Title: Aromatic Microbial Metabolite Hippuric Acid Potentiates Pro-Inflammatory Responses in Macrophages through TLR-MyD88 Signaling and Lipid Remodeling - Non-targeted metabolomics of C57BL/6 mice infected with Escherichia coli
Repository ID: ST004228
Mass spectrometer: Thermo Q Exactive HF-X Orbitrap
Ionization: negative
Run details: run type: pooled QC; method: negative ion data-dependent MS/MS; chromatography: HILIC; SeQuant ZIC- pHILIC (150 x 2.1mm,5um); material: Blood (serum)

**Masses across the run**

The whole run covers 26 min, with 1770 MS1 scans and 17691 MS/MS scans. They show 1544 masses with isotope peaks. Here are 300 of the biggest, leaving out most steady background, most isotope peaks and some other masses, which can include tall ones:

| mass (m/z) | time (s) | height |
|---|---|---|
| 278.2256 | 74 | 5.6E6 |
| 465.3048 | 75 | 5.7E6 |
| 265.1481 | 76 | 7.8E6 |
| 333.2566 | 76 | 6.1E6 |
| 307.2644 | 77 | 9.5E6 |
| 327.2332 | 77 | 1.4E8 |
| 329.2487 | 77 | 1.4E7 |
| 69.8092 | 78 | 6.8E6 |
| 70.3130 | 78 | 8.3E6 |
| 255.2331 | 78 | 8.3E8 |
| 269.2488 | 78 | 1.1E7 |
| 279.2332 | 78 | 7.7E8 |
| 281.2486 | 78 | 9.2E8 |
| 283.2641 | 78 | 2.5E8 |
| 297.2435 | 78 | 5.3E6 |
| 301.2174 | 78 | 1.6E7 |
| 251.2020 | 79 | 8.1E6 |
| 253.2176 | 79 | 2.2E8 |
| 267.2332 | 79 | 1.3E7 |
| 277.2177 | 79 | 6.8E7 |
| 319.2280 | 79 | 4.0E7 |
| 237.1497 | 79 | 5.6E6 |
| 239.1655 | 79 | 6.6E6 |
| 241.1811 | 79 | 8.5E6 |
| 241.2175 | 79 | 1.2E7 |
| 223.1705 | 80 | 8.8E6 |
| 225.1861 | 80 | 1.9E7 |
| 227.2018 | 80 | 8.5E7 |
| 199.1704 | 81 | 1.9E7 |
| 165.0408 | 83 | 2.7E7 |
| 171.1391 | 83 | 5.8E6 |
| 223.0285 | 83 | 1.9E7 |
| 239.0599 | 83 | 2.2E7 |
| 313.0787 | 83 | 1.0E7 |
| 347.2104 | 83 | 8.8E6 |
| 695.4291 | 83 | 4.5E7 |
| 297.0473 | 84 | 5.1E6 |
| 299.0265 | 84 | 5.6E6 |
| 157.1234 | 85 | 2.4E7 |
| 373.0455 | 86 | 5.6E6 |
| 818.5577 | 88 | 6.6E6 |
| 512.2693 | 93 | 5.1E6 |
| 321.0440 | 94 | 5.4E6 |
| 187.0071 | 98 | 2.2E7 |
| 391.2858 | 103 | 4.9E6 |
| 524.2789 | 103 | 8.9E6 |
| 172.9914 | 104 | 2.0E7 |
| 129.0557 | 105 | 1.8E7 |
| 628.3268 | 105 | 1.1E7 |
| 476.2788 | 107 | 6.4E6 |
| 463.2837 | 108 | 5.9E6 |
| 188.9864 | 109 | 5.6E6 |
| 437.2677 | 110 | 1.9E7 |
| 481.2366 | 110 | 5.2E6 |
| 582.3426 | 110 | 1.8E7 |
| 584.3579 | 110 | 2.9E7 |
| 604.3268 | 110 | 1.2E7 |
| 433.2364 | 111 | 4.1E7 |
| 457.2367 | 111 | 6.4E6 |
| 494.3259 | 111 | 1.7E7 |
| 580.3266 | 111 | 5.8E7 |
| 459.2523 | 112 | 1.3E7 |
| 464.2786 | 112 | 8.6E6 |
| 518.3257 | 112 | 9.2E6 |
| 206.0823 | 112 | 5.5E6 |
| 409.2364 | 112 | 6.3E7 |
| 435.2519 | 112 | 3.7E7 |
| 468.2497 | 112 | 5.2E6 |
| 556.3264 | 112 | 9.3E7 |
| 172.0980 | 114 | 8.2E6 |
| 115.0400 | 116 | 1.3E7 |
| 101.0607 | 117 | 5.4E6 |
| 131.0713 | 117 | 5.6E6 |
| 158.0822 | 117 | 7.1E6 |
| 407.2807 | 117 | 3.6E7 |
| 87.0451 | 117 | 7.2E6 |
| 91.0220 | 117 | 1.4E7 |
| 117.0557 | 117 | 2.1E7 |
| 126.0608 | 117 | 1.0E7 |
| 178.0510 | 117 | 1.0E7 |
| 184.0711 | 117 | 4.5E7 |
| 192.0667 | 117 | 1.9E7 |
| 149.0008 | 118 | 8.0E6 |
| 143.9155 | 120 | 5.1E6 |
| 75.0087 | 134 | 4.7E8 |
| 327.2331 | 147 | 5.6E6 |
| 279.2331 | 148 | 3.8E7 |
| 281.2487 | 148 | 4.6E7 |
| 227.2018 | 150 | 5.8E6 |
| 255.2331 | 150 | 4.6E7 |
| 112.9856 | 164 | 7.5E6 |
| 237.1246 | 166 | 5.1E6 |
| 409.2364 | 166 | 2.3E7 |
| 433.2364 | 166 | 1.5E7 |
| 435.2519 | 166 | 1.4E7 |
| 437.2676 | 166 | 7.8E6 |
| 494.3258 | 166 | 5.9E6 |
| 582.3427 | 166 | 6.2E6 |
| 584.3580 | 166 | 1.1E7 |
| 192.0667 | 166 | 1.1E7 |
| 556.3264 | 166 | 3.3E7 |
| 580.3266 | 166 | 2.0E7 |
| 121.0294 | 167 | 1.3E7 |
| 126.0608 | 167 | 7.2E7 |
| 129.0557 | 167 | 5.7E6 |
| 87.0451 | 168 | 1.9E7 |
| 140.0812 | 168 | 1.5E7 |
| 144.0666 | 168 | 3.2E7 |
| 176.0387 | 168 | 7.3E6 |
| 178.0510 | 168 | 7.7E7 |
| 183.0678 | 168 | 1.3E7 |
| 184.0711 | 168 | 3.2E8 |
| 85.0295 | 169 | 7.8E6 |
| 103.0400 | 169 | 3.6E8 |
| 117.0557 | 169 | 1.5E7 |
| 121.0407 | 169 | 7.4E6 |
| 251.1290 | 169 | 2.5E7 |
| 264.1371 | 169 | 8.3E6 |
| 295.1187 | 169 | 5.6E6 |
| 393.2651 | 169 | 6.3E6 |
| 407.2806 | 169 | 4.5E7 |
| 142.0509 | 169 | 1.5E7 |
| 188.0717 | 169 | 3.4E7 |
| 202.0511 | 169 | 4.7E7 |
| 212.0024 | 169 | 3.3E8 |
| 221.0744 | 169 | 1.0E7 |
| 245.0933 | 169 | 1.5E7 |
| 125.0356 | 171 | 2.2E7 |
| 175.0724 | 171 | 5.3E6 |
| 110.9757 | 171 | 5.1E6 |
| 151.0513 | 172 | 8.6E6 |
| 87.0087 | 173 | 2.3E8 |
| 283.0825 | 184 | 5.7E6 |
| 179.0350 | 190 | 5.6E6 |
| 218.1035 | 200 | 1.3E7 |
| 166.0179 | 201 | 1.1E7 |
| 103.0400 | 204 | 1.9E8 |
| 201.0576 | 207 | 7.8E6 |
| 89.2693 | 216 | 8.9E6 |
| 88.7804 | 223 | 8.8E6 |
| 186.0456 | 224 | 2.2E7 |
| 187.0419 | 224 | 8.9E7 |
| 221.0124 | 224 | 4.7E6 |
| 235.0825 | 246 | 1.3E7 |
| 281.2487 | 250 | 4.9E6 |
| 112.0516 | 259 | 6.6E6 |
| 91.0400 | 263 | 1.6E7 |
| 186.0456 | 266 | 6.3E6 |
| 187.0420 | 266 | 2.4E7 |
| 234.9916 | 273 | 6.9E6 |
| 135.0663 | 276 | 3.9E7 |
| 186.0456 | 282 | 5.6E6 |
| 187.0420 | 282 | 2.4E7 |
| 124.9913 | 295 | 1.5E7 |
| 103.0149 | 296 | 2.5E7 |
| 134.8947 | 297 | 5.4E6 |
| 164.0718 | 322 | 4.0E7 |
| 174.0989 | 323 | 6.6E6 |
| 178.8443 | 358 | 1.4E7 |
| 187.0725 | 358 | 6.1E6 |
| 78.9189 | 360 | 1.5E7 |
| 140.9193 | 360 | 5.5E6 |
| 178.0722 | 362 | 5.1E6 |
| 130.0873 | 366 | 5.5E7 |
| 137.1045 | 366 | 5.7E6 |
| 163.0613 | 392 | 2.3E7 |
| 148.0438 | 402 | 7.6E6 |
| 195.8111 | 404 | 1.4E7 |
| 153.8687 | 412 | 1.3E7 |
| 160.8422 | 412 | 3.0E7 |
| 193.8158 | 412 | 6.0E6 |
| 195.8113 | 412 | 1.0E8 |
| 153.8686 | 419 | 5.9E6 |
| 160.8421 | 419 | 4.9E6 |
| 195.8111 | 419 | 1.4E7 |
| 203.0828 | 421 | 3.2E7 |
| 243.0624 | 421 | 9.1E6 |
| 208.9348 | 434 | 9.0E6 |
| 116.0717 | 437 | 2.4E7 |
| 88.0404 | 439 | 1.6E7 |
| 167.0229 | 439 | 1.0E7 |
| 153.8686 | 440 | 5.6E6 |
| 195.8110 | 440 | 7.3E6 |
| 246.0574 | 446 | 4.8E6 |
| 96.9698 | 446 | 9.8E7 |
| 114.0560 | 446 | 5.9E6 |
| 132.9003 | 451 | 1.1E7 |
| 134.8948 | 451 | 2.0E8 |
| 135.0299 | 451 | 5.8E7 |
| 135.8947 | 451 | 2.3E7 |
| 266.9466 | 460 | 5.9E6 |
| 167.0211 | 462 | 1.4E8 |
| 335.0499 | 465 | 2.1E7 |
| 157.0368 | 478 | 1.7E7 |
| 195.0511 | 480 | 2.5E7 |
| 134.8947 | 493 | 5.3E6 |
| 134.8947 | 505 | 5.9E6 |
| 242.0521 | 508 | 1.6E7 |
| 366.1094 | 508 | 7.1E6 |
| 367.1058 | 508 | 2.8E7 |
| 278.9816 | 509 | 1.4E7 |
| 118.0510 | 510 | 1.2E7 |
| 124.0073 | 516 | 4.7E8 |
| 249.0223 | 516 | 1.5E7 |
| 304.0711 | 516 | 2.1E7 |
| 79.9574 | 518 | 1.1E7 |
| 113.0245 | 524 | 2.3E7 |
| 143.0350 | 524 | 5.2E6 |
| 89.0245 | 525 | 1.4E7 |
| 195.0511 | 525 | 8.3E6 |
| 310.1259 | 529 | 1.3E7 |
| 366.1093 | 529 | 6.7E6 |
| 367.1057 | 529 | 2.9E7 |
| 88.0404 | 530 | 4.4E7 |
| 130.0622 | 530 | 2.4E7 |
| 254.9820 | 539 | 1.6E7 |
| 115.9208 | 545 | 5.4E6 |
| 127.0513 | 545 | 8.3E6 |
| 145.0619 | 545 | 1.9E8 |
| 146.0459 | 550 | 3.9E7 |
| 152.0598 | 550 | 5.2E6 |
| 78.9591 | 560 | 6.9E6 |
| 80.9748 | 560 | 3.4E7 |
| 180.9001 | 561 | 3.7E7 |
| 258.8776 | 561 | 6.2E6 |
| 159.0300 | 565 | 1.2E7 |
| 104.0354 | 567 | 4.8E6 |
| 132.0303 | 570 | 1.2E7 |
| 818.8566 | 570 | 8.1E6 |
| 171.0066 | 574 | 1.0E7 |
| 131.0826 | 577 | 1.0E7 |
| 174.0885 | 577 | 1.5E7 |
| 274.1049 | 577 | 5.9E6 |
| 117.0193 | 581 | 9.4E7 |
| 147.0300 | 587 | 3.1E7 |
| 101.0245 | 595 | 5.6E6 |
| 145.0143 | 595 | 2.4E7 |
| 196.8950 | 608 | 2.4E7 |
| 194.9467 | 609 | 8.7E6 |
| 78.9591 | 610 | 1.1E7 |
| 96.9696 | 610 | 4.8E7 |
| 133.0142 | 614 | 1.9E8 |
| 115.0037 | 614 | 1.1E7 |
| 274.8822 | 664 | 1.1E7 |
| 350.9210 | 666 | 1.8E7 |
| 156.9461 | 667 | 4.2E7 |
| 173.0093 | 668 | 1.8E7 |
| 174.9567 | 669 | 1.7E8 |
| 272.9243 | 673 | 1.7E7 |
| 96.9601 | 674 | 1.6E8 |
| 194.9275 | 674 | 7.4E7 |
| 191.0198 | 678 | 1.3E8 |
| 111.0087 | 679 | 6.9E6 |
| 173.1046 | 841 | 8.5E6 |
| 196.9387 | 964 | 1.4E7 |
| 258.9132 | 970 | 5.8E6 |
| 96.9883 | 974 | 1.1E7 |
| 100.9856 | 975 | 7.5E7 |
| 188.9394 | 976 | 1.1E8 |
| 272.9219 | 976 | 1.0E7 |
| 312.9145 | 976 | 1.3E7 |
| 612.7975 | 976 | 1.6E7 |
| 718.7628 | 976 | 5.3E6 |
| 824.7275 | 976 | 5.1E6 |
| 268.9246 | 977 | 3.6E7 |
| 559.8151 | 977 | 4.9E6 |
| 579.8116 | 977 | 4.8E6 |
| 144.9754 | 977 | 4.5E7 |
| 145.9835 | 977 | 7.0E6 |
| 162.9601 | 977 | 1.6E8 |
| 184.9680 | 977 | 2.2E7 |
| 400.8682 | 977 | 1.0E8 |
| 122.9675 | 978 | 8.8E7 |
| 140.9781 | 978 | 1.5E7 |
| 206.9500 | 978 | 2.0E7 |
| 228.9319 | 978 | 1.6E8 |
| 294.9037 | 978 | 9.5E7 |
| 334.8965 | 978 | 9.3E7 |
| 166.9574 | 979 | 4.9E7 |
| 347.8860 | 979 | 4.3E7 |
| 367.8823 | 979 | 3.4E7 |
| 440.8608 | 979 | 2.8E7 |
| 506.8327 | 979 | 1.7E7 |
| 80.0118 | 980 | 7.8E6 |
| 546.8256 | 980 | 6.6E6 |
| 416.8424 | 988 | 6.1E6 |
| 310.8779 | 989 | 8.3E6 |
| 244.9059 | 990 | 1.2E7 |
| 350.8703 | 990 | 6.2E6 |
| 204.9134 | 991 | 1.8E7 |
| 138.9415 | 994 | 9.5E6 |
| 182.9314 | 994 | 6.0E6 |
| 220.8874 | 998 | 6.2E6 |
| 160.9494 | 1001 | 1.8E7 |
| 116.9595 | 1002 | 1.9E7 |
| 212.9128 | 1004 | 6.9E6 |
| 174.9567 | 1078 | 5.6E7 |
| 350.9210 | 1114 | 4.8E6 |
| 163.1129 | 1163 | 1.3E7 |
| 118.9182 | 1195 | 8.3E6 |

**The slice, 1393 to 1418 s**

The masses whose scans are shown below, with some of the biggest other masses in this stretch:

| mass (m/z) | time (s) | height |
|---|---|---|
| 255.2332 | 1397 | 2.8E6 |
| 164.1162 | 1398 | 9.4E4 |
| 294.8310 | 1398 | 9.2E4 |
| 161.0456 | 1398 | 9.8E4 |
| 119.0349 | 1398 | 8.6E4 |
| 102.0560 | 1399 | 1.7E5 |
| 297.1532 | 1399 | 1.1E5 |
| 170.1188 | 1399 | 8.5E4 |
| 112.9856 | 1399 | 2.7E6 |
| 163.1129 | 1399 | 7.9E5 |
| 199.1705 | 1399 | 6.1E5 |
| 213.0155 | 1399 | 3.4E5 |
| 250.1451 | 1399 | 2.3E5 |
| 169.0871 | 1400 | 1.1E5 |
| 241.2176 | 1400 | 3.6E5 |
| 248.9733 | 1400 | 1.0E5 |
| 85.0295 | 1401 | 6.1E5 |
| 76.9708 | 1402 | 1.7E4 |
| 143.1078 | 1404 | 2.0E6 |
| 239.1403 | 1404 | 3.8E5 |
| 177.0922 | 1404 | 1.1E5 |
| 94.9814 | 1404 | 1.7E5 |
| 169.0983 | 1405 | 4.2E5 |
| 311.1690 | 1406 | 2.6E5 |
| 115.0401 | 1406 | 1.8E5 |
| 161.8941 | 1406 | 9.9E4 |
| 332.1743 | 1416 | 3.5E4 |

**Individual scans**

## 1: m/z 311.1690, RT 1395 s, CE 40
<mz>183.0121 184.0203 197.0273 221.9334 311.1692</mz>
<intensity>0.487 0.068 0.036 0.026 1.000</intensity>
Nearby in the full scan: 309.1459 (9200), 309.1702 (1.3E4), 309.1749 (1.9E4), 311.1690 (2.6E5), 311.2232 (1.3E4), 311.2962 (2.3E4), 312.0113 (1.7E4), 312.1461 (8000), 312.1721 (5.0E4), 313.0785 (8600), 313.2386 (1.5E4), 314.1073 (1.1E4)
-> Ion C17H27O3S-, likely [M-H]- of C17H28O3S; structure open. Estimated probability 0.99. Class: Benzene and substituted derivatives.
Candidates for C17H28O3S [M-H]-, with the chance of each: 4-undecan-3-ylbenzenesulfonic acid, CCCCCCCCC(CC)c1ccc(S(=O)(=O)O)cc1 (13%); 4-undecan-6-ylbenzenesulfonic acid, CCCCCC(CCCCC)c1ccc(S(=O)(=O)O)cc1 (11%); C11-LAS, CCCCCCC(CCCC)c1ccc(S(=O)(=O)O)cc1 (7%); 4-undecan-2-ylbenzenesulfonic acid, CCCCCCCCCC(C)c1ccc(S(=O)(=O)O)cc1 (7%); none of these (62%)
Fragment ions: 183.0121 = C8H7O3S-; 184.0203 = C8H8O3S-•; 197.0273 = C9H9O3S-; 311.1692 = C17H27O3S- (precursor)

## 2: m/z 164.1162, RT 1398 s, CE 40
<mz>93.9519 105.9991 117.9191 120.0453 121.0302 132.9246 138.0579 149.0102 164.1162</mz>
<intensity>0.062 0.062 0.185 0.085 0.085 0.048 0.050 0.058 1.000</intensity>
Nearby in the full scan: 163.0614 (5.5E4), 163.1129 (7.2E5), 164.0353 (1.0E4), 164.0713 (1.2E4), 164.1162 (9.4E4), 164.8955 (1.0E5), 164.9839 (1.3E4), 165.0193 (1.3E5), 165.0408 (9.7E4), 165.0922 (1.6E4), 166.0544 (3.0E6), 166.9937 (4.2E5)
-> Ion formula probably C11H15O-. What was isolated is the M+1 isotope of that ion.

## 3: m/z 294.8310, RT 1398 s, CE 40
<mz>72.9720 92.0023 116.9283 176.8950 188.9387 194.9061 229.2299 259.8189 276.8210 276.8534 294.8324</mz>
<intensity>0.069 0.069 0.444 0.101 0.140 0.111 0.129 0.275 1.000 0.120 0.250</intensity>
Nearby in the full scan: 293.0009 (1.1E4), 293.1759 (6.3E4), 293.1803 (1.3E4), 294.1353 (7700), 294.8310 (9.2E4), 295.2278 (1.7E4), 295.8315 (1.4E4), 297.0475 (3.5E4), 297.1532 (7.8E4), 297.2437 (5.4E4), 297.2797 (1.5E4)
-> Reads as inorganic or metal-containing ion. Estimated probability 0.80.

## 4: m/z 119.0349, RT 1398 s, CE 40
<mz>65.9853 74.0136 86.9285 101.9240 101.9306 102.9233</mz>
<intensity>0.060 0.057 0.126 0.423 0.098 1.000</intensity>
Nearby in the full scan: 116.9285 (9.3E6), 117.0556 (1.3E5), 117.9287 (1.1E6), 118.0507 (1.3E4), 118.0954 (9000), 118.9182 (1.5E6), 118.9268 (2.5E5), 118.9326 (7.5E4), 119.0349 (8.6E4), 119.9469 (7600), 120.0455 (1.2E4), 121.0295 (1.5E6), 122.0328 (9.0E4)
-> Ion formula probably C4H7O4-. Another ion of the same compound would help confirm this. The spectrum may be mixed.

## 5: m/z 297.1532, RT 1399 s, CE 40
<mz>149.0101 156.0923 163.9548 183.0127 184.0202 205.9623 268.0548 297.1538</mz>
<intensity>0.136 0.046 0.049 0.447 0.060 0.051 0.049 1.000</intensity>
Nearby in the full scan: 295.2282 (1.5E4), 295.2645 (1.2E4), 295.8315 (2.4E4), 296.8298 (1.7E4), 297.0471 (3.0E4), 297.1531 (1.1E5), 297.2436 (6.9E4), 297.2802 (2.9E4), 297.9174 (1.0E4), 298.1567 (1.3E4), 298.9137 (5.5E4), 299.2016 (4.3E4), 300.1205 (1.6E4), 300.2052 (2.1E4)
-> The ion is C16H25O3S-. Estimated probability 0.97. Class: Benzene and substituted derivatives.
Fragment ions: 183.0127 = C8H7O3S-; 184.0202 = C8H8O3S-•; 297.1538 = C16H25O3S- (precursor)

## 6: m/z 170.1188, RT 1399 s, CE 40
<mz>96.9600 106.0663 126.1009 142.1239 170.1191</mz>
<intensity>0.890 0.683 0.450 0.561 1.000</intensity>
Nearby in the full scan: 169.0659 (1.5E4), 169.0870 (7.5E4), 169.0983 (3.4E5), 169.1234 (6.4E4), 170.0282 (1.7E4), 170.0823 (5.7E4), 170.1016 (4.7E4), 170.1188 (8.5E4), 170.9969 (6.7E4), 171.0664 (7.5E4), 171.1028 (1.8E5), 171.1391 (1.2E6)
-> Ion C9H16NO2-, likely [M-H]- of C9H17NO2; structure open. The spectrum may be mixed.

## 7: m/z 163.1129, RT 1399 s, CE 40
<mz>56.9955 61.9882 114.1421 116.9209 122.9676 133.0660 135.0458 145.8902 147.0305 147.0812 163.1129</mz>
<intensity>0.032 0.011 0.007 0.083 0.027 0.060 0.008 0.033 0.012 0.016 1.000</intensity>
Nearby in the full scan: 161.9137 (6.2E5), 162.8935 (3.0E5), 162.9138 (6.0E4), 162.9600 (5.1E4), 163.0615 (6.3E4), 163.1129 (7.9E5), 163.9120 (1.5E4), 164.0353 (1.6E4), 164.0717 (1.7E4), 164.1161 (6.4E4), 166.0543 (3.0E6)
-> The ion is C11H15O-.

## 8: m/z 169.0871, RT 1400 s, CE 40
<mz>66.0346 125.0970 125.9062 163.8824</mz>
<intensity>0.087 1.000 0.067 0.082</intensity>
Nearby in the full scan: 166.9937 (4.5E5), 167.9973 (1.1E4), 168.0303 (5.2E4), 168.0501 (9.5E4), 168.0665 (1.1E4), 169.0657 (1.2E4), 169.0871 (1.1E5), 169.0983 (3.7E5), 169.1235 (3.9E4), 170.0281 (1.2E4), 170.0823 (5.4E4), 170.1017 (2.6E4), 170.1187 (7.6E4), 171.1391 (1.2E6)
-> Ion C9H13O3-, likely [M-H]- of C9H14O3; structure open. Estimated probability 0.92.
Fragment ions: 125.0970 = C8H13O- (loss of CO2)

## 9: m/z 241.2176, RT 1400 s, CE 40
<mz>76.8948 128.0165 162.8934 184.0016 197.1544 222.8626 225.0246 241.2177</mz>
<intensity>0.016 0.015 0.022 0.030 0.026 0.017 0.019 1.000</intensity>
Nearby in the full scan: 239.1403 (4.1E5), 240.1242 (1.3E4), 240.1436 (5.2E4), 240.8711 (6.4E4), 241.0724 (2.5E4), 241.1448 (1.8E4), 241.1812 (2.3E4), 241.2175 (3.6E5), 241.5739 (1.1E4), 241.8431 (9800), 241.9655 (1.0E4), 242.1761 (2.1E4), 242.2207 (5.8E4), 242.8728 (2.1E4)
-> Ion C15H29O2-, likely [M-H]- of C15H30O2; structure open.

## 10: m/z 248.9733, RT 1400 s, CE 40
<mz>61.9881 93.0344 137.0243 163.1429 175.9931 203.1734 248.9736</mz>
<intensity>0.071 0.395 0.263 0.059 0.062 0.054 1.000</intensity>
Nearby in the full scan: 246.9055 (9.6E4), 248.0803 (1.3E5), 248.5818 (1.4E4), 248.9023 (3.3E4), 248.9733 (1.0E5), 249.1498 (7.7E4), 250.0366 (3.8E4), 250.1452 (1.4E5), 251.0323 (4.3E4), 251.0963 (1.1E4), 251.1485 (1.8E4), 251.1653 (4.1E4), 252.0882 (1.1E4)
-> Candidate ion formulas, none certain: C9H7Cl2O4-, score 0.11. The spectrum may be mixed.

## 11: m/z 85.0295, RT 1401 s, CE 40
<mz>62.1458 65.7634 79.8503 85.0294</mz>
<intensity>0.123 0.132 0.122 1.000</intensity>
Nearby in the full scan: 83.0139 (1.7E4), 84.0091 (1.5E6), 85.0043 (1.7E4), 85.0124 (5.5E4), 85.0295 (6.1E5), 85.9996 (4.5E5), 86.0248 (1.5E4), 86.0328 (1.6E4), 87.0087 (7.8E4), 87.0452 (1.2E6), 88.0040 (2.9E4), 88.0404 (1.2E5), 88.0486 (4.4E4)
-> The ion is C4H5O2-. This scan alone may not settle the call.

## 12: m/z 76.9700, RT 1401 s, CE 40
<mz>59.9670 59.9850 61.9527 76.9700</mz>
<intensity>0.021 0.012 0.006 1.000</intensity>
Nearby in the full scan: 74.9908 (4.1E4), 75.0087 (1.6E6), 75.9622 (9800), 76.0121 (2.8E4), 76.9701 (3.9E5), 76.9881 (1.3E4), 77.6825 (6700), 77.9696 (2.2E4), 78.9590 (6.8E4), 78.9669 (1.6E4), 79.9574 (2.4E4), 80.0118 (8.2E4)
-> Reads as inorganic or metal-containing ion. This scan alone may not settle the call. Estimated probability 0.78.

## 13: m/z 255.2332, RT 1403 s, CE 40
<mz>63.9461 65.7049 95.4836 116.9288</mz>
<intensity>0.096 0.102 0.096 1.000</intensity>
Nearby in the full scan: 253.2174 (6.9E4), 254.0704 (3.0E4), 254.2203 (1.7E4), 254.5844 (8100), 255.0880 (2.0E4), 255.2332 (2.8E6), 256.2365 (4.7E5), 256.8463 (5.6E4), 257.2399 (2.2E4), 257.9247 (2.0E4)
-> Ion formula probably C16H31O2-. This scan alone may not settle the call. Some main peaks are unassigned, so the spectrum may be mixed.

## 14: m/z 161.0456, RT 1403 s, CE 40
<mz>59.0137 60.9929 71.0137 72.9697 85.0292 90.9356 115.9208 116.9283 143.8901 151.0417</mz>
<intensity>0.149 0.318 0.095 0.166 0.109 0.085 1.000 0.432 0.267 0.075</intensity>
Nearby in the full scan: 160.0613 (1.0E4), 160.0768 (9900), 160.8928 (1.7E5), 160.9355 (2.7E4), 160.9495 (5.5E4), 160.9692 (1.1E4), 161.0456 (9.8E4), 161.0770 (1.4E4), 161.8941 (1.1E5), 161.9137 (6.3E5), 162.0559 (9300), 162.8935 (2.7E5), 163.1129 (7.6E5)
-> Ion formula probably C6H9O5-. The spectrum may be mixed.

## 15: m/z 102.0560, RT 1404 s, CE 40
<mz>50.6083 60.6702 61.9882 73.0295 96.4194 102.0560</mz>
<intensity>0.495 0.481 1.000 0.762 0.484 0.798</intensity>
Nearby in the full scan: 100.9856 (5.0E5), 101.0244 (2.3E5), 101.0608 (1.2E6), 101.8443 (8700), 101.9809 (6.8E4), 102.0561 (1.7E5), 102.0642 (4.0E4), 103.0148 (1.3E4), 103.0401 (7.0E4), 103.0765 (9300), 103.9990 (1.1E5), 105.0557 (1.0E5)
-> The ion is C4H8NO2-. Some main peaks are unassigned, so the spectrum may be mixed.

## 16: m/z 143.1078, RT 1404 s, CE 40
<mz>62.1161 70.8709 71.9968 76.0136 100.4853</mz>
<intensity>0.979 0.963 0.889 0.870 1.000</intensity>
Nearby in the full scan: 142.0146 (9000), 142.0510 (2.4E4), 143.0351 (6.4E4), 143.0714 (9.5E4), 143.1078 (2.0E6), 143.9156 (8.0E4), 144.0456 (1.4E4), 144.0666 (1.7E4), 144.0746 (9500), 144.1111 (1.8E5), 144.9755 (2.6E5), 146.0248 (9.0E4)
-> The ion is C8H15O2-. This scan alone may not settle the call. Some main peaks are unassigned, so the spectrum may be mixed.

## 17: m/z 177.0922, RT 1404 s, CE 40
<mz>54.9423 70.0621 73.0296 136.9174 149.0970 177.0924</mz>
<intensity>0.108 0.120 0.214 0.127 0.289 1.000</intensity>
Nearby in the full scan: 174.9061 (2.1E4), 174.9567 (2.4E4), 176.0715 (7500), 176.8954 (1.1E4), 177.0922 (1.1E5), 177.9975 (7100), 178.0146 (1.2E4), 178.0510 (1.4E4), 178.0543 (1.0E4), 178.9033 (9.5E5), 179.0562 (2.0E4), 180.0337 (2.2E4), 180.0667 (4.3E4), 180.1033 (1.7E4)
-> Ion C11H13O2-, likely [M-H]- of C11H14O2; structure open. Estimated probability 0.91.
Fragment ions: 73.0296 = C3H5O2-; 149.0970 = C10H13O- (loss of CO); 177.0924 = C11H13O2- (precursor)

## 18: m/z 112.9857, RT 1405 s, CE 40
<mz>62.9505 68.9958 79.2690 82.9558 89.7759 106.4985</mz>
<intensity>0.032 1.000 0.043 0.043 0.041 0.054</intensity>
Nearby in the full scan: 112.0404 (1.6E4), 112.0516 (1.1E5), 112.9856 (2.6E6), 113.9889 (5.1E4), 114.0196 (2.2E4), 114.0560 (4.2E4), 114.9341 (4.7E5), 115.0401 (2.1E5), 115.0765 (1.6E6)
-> Likely Trifluoroacetic acid, O=C(O)C(F)(F)F (C2HF3O2, [M-H]-). Estimated probability 0.76. Class: Carboxylic acids and derivatives.
Candidates for C2HF3O2 [M-H]-, with the chance of each: Trifluoroacetic acid, O=C(O)C(F)(F)F (76%); none of these (24%)
Fragment ions: 68.9958 = CF3- (loss of CO2)

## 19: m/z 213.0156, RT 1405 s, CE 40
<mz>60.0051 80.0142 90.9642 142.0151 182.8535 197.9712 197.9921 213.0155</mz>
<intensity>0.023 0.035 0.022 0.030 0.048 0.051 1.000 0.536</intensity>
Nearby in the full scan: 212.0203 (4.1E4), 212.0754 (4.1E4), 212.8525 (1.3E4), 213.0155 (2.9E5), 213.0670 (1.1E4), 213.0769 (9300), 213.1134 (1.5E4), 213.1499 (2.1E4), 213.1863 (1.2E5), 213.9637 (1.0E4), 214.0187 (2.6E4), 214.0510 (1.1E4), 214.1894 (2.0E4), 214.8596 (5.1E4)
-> Ion C7H5N2O6-, likely [M-H]- of C7H6N2O6; structure open. Estimated probability 0.90.

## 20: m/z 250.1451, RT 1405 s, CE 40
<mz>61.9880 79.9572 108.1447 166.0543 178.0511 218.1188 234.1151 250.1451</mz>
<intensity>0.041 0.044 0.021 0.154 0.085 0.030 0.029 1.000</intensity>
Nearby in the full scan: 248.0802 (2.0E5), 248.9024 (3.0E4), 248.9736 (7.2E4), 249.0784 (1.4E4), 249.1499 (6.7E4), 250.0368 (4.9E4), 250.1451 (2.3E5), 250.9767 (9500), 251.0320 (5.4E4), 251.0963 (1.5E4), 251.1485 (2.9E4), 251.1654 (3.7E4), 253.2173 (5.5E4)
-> Ion formula probably C14H20NO3-.

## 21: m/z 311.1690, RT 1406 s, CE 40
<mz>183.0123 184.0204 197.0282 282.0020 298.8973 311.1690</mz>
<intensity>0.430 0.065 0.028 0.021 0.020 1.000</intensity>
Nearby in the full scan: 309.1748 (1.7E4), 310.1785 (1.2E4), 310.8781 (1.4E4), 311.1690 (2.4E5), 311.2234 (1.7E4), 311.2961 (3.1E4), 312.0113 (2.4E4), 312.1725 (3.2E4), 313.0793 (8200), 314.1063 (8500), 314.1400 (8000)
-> Ion C17H27O3S-, likely [M-H]- of C17H28O3S; structure open. Estimated probability 0.99. Class: Benzene and substituted derivatives.
Candidates for C17H28O3S [M-H]-, with the chance of each: 4-undecan-3-ylbenzenesulfonic acid, CCCCCCCCC(CC)c1ccc(S(=O)(=O)O)cc1 (13%); 4-undecan-6-ylbenzenesulfonic acid, CCCCCC(CCCCC)c1ccc(S(=O)(=O)O)cc1 (11%); C11-LAS, CCCCCCC(CCCC)c1ccc(S(=O)(=O)O)cc1 (7%); 4-undecan-2-ylbenzenesulfonic acid, CCCCCCCCCC(C)c1ccc(S(=O)(=O)O)cc1 (7%); none of these (62%)
Fragment ions: 183.0123 = C8H7O3S-; 184.0204 = C8H8O3S-•; 197.0282 = C9H9O3S-; 311.1690 = C17H27O3S- (precursor)

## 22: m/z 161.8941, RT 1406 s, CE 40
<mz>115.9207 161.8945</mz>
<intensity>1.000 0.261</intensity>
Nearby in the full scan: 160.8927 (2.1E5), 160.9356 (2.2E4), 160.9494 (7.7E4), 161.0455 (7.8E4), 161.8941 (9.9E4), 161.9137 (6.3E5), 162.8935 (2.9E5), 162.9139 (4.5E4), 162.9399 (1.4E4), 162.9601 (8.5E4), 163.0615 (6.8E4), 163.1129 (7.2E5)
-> Reads as inorganic or metal-containing ion. Estimated probability 0.80. The spectrum may be mixed.

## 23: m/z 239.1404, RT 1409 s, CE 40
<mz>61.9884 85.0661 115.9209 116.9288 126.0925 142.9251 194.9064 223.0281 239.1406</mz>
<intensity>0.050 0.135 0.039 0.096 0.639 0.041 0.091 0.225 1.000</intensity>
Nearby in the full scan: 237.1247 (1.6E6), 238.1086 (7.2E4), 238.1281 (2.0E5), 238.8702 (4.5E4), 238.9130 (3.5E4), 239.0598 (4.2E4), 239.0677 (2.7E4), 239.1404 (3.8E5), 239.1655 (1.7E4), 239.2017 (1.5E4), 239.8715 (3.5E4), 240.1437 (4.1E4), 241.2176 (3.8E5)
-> Ion formula probably C12H19N2O3-. Estimated probability 0.62.
Fragment ions: 85.0661 = C5H9O-; 126.0925 = C7H12NO-; 239.1406 = C12H19N2O3- (precursor)

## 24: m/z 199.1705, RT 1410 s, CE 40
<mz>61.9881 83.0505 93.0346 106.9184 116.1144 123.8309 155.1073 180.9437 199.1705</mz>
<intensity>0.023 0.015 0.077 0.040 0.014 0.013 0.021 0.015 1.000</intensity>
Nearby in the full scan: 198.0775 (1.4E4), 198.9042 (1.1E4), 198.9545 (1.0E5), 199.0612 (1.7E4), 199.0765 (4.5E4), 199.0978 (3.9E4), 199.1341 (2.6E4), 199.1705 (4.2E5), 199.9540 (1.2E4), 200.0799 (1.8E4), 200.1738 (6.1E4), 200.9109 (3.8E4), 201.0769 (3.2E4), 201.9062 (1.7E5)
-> The ion is C12H23O2-.

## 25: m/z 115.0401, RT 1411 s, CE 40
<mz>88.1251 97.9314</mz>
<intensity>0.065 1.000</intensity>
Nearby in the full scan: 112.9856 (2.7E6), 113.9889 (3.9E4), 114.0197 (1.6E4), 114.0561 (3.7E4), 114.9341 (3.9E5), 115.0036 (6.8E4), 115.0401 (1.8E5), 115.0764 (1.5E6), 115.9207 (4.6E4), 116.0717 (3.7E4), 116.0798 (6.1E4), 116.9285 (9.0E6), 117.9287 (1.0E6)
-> The ion is C5H7O3-. This scan alone may not settle the call. The spectrum may be mixed.

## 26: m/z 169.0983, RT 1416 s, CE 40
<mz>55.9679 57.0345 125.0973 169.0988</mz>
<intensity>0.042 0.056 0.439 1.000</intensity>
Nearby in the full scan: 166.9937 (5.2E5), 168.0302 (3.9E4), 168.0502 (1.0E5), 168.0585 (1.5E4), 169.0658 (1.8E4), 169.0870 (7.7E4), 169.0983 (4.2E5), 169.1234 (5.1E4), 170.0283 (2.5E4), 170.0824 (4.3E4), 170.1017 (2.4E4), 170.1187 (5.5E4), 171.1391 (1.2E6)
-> Ion formula probably C8H13N2O2-.

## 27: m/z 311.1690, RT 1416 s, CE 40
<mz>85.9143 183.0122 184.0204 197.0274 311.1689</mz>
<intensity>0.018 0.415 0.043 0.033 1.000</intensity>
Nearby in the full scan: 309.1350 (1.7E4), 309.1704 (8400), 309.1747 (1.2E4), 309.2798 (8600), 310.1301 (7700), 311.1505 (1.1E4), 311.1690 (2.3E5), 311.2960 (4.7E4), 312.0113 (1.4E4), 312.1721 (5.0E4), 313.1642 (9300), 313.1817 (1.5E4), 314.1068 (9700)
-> Ion C17H27O3S-, likely [M-H]- of C17H28O3S; structure open. Estimated probability 0.99. Class: Benzene and substituted derivatives.
Candidates for C17H28O3S [M-H]-, with the chance of each: 4-undecan-3-ylbenzenesulfonic acid, CCCCCCCCC(CC)c1ccc(S(=O)(=O)O)cc1 (13%); 4-undecan-6-ylbenzenesulfonic acid, CCCCCC(CCCCC)c1ccc(S(=O)(=O)O)cc1 (11%); C11-LAS, CCCCCCC(CCCC)c1ccc(S(=O)(=O)O)cc1 (7%); 4-undecan-2-ylbenzenesulfonic acid, CCCCCCCCCC(C)c1ccc(S(=O)(=O)O)cc1 (7%); none of these (62%)
Fragment ions: 183.0122 = C8H7O3S-; 184.0204 = C8H8O3S-•; 197.0274 = C9H9O3S-; 311.1689 = C17H27O3S- (precursor)

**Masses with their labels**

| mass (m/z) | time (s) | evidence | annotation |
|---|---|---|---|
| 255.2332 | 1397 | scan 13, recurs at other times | tentatively C16H31O2- (the spectrum may be mixed) (perhaps background, or a peak's tail) |
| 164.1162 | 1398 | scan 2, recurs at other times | perhaps an isotope peak of C11H15O- (perhaps background, or a peak's tail) |
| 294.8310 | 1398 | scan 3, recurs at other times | probably an inorganic or metal-containing ion (perhaps background, or a peak's tail) |
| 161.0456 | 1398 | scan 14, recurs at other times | tentatively C6H9O5- (the spectrum may be mixed) (perhaps background, or a peak's tail) |
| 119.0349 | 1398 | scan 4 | tentatively C4H7O4- (the spectrum may be mixed) |
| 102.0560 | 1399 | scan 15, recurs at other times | probably C4H8NO2- (the spectrum may be mixed) (perhaps background, or a peak's tail) |
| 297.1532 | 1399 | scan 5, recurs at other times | C16H25O3S- (perhaps background, or a peak's tail) |
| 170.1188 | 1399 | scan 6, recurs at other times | probably C9H17NO2 [M-H]- (the spectrum may be mixed) (perhaps background, or a peak's tail) |
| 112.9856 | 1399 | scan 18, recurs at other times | likely Trifluoroacetic acid, C2HF3O2 [M-H]-, usually a lab contaminant (perhaps background, or a peak's tail) |
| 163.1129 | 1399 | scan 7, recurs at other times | probably C11H15O- (perhaps background, or a peak's tail) |
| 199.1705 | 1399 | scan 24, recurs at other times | probably C12H23O2- (perhaps background, or a peak's tail) |
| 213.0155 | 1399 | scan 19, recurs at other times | probably C7H6N2O6 [M-H]- (perhaps background, or a peak's tail) |
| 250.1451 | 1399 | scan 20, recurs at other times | tentatively C14H20NO3- (perhaps background, or a peak's tail) |
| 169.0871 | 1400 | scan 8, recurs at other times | probably C9H14O3 [M-H]- (perhaps background, or a peak's tail) |
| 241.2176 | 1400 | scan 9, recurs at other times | probably C15H30O2 [M-H]- (perhaps background, or a peak's tail) |
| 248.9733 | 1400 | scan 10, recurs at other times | unknown (perhaps background, or a peak's tail) |
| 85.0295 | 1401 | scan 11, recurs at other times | probably C4H5O2- (perhaps background, or a peak's tail) |
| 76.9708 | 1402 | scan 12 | probably an inorganic or metal-containing ion |
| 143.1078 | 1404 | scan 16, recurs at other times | probably C8H15O2- (the spectrum may be mixed) (perhaps background, or a peak's tail) |
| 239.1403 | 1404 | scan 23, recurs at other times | tentatively C12H19N2O3- (perhaps background, or a peak's tail) |
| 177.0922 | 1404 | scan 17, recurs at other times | probably C11H14O2 [M-H]- (perhaps background, or a peak's tail) |
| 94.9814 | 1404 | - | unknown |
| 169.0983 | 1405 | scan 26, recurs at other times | tentatively C8H13N2O2- (perhaps background, or a peak's tail) |
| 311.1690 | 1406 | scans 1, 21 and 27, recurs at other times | probably C17H28O3S [M-H]- (perhaps background, or a peak's tail) |
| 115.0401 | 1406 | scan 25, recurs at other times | probably C5H7O3- (the spectrum may be mixed) (perhaps background, or a peak's tail) |
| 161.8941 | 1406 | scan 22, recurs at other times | probably an inorganic or metal-containing ion (perhaps background, or a peak's tail) |
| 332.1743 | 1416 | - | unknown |